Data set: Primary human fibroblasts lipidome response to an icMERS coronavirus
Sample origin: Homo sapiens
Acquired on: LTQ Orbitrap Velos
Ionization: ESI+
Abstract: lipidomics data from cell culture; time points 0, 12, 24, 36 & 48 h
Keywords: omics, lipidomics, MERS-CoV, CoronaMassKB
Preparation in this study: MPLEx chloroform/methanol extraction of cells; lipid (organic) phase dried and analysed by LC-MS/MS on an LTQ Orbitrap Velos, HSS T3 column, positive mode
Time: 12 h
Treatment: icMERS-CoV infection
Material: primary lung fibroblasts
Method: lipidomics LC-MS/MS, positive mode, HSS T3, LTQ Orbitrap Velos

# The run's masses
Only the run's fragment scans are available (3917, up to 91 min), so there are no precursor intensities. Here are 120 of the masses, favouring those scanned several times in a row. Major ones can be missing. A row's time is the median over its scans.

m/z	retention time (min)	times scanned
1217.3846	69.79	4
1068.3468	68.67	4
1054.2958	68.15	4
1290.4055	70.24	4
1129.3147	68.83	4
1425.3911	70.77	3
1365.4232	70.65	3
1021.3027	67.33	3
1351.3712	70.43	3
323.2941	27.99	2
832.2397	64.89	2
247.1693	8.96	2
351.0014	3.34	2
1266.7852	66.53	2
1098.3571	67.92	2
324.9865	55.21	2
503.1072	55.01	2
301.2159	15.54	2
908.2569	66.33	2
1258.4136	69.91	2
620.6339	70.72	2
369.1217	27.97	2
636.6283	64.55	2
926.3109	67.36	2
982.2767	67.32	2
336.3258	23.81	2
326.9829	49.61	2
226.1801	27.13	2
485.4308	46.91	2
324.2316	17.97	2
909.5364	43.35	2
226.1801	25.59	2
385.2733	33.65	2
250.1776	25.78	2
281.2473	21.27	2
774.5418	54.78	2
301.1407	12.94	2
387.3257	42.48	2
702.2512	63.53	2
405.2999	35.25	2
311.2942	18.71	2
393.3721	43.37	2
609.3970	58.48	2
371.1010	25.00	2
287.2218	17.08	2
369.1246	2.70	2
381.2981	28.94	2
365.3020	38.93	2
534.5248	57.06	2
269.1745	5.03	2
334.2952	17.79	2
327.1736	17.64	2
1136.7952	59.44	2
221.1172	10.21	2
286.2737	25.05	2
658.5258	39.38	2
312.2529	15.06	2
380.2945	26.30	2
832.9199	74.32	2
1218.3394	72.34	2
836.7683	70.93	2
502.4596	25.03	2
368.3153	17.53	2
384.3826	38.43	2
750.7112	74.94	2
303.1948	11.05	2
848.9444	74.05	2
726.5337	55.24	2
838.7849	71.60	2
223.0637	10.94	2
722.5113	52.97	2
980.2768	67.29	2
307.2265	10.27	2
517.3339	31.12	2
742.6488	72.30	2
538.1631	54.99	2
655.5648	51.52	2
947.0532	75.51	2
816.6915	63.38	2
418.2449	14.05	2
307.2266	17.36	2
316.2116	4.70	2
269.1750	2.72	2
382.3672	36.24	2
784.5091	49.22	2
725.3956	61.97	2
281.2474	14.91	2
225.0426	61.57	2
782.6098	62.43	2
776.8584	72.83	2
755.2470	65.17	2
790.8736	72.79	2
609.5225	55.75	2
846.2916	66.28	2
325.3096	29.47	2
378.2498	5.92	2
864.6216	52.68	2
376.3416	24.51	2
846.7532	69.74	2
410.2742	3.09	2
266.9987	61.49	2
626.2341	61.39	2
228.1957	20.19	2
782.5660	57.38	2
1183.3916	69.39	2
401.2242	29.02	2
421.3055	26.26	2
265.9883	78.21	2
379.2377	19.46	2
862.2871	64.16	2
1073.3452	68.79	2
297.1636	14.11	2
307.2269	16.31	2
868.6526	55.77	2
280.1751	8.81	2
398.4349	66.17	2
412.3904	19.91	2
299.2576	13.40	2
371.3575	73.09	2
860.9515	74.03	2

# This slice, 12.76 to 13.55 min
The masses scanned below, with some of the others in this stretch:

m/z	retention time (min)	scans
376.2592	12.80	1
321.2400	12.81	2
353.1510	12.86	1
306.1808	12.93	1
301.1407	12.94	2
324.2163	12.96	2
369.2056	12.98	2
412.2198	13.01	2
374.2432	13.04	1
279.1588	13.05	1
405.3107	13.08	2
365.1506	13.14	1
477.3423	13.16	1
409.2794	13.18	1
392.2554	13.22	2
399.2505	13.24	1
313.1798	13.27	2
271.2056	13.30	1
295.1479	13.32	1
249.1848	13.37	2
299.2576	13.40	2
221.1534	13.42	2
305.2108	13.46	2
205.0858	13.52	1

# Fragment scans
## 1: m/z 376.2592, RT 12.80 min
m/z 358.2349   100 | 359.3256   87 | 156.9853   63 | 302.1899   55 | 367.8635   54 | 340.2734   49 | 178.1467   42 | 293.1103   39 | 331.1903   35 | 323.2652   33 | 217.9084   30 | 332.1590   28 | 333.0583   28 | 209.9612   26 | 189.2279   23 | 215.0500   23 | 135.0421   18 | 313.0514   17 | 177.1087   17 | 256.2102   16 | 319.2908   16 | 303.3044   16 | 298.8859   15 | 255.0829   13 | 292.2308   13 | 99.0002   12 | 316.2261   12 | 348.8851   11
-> Best ion formula, uncertain: C21H34N3O3+. This scan alone may not settle the call. Much of the strong signal is not assigned to this ion.

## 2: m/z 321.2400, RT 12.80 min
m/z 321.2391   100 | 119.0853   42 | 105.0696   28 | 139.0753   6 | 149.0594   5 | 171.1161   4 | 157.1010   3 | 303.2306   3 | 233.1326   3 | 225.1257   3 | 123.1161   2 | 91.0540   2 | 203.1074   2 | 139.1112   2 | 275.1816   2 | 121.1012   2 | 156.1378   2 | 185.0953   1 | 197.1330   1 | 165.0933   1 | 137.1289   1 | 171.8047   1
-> Best ion formula, uncertain: C18H34NaO3+.
Peak assignments: m/z 321.2391 C18H34NaO3+ (precursor) | m/z 139.1112 C9H15O+ | m/z 139.0753 C8H11O2+ | m/z 123.1161 C9H15+ | m/z 119.0853 C9H11+ | m/z 105.0696 C8H9+ | m/z 91.0540 C7H7+

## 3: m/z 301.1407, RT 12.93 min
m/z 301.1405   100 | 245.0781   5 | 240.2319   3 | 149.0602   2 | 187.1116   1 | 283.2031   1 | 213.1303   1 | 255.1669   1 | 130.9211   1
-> Best ion formula, uncertain: C16H22NaO4+.
Peak assignments: m/z 301.1405 C16H22NaO4+ (precursor) | m/z 245.0781 C12H14NaO4+ (loss of C4H8) | m/z 187.1116 C13H15O+ | m/z 149.0602 C9H9O2+

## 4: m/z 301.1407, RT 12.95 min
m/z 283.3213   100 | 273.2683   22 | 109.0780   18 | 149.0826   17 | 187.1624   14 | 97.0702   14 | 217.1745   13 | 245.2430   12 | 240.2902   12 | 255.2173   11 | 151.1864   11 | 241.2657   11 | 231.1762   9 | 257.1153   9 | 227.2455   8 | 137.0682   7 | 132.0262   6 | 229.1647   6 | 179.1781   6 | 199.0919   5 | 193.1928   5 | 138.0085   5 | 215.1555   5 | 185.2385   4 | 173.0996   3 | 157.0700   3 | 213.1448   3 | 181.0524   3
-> The ion is C16H22NaO4+. Another ion of the same compound would help confirm this. Much of the strong signal is not assigned to this ion.

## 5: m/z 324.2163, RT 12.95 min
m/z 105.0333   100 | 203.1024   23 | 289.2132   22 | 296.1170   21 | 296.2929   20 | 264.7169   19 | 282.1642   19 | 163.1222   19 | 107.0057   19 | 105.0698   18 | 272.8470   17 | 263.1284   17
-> The ion is C18H30NO4+.

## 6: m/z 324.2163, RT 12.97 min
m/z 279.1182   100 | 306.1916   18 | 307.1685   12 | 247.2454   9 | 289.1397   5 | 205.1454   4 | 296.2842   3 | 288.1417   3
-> The ion is C18H30NO4+. This scan alone may not settle the call. Much of the strong signal is not assigned to this ion.

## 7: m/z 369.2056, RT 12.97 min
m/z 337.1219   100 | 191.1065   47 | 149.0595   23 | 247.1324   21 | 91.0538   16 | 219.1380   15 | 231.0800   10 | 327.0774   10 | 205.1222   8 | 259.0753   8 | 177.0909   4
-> Best ion formula, uncertain: C23H29O4+.
Peak assignments: m/z 247.1324 C15H19O3+ | m/z 219.1380 C14H19O2+ | m/z 205.1222 C13H17O2+ | m/z 191.1065 C12H15O2+ | m/z 149.0595 C9H9O2+ | m/z 91.0538 C7H7+

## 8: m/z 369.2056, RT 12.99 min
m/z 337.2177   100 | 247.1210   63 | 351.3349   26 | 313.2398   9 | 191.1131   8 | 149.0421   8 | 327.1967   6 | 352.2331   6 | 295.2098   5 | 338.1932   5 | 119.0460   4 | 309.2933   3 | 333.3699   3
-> The ion is C23H29O4+. This scan alone may not settle the call.

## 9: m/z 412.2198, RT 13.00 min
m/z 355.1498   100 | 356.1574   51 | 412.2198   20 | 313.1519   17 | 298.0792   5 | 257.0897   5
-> Best ion formula, uncertain: C21H31N3NaO4+. Another ion of the same compound would help confirm this.
Peak assignments: m/z 412.2198 C21H31N3NaO4+ (precursor) | m/z 356.1574 C17H23N3NaO4+ (loss of C4H8) | m/z 355.1498 C17H22N3NaO4+• | m/z 313.1519 C16H22N2NaO3+ (loss of C5H9NO) | m/z 298.0792 C13H13N3NaO4+ | m/z 257.0897 C12H14N2NaO3+

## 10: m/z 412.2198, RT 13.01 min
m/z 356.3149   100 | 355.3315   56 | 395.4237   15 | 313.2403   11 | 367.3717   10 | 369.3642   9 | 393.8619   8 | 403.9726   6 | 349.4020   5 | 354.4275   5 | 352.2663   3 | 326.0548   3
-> Best ion formula, uncertain: C21H31N3NaO4+. Another ion of the same compound would help confirm this. Much of the strong signal is not assigned to this ion.

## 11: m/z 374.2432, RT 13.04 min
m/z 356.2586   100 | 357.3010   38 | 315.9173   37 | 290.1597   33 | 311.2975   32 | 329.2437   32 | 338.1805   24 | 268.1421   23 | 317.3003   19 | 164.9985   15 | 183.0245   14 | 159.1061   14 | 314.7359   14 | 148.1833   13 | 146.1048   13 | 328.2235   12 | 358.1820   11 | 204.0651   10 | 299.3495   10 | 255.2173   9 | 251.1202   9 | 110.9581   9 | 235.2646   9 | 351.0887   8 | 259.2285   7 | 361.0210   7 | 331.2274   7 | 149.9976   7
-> Best ion formula, uncertain: C21H32N3O3+. Another ion of the same compound would help confirm this. Much of the strong signal is not assigned to this ion.

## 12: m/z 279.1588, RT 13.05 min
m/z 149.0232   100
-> [M+H]+ of C16H22O4; a weak lead is Dibutyl phthalate, CCCCOC(=O)c1ccccc1C(=O)OCCCC or something close to it. Class: Benzene and substituted derivatives.
Peak assignments: m/z 149.0232 C8H5O3+

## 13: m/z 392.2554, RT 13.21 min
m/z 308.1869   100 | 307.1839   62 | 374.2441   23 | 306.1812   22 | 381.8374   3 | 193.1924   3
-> Best ion formula, uncertain: C21H34N3O4+. This scan alone may not settle the call.
Peak assignments: m/z 374.2441 C21H32N3O3+ (loss of H2O) | m/z 308.1869 C20H24N2O+• | m/z 306.1812 C16H24N3O3+ (loss of C5H10O)

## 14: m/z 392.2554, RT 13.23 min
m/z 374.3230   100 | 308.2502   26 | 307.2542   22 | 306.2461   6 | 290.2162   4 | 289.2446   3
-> Best ion formula, uncertain: C21H34N3O4+. This scan alone may not settle the call. Much of the strong signal is not assigned to this ion.

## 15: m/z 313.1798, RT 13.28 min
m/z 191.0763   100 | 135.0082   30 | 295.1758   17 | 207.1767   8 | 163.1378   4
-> The ion is C20H25O3+. This scan alone may not settle the call. Much of the strong signal is not assigned to this ion.

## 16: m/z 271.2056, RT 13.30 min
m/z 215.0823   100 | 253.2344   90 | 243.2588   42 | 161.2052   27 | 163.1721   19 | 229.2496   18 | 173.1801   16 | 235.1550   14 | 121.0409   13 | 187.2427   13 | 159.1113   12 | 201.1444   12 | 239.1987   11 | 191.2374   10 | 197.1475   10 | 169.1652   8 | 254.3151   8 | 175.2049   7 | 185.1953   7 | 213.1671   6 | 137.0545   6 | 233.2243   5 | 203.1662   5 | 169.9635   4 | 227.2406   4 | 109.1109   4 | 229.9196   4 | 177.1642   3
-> The ion is C19H27O+. This scan alone may not settle the call. Much of the strong signal is not assigned to this ion.

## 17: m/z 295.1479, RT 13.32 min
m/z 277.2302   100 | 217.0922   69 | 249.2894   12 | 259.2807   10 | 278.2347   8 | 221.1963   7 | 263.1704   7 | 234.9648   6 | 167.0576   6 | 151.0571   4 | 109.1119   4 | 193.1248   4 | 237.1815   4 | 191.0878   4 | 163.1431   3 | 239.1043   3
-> Best ion formula, uncertain: C23H19+. This scan alone may not settle the call. Much of the strong signal is not assigned to this ion.

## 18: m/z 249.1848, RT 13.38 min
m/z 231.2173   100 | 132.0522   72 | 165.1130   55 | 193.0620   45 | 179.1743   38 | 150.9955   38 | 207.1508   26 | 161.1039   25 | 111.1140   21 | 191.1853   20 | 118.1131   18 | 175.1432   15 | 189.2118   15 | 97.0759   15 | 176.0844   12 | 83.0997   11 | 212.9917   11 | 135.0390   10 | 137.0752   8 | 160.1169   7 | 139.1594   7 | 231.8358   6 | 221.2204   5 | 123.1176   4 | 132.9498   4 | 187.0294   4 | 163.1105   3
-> The ion is C16H25O2+. This scan alone may not settle the call. Much of the strong signal is not assigned to this ion.

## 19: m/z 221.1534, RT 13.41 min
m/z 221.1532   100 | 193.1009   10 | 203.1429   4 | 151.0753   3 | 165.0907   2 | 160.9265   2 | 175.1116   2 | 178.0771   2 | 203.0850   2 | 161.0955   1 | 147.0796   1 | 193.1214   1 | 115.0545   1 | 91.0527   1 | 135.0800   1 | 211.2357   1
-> Likely formula C14H20O2 ([M+H]+, ion C14H21O2+).

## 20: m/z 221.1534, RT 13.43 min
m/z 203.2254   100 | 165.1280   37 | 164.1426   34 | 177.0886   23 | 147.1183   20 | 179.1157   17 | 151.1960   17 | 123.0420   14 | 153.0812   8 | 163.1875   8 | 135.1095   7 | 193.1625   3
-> The ion is C14H21O2+. This scan alone may not settle the call. Much of the strong signal is not assigned to this ion.

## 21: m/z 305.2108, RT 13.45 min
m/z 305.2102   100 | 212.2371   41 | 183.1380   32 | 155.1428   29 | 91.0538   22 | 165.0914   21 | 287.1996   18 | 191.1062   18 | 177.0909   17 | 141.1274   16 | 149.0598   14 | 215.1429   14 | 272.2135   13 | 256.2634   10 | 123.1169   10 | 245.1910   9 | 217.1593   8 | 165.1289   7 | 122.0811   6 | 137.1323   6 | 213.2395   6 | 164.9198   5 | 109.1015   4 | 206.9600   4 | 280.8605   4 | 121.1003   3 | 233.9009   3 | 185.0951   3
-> Likely formula C19H28O3 ([M+H]+, ion C19H29O3+).
Peak assignments: m/z 305.2102 C19H29O3+ (precursor) | m/z 287.1996 C19H27O2+ (loss of H2O) | m/z 217.1593 C15H21O+ (loss of C4H8O2) | m/z 215.1429 C15H19O+ (loss of C4H10O2) | m/z 191.1062 C12H15O2+ | m/z 183.1380 C11H19O2+ | m/z 177.0909 C11H13O2+ | m/z 165.0914 C10H13O2+ | m/z 155.1428 C10H19O+ | m/z 149.0598 C9H9O2+ | m/z 141.1274 C9H17O+ | m/z 137.1323 C10H17+ | m/z 123.1169 C9H15+ | m/z 121.1003 C9H13+ | m/z 109.1015 C8H13+ | m/z 91.0538 C7H7+

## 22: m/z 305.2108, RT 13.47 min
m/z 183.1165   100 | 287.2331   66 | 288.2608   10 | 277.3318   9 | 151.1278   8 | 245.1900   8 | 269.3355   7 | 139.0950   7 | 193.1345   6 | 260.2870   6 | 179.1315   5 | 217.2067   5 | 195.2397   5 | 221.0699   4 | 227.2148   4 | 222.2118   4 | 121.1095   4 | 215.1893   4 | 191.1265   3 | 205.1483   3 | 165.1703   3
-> The ion is C19H29O3+. This scan alone may not settle the call. Much of the strong signal is not assigned to this ion.

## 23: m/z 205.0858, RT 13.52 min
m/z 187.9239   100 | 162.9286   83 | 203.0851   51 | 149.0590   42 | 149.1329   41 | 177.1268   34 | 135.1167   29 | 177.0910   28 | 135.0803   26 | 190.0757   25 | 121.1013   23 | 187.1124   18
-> Best ion formula, uncertain: C12H13O3+. This scan alone may not settle the call.

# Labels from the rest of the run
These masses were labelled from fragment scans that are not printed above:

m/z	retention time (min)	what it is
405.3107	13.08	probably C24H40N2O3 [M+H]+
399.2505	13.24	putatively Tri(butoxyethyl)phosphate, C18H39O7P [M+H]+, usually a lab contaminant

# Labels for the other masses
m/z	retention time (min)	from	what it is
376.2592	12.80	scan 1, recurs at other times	tentatively C21H34N3O3+ (the spectrum may be mixed) (perhaps background, or a peak's tail)
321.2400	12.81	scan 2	tentatively C18H34NaO3+
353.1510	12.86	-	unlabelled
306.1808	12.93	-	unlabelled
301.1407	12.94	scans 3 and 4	tentatively C16H22NaO4+
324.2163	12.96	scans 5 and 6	probably C18H30NO4+
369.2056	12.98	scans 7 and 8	tentatively C23H29O4+
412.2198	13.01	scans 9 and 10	tentatively C21H31N3NaO4+
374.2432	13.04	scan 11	tentatively C21H32N3O3+ (the spectrum may be mixed)
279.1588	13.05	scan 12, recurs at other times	tentatively Dibutyl phthalate or an isomer, C16H22O4 [M+H]+, usually a lab contaminant (perhaps background, or a peak's tail)
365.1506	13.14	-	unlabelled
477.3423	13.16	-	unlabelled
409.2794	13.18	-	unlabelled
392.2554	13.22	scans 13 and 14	tentatively C21H34N3O4+
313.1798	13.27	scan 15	probably C20H25O3+ (the spectrum may be mixed)
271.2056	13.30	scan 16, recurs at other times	probably C19H27O+ (the spectrum may be mixed) (perhaps background, or a peak's tail)
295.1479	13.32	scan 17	tentatively C23H19+ (the spectrum may be mixed)
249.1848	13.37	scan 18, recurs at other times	probably C16H25O2+ (the spectrum may be mixed) (perhaps background, or a peak's tail)
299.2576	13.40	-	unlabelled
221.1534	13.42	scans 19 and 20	probably C14H20O2 [M+H]+
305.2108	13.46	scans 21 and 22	probably C19H28O3 [M+H]+
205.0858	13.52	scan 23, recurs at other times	tentatively C12H13O3+ (perhaps background, or a peak's tail)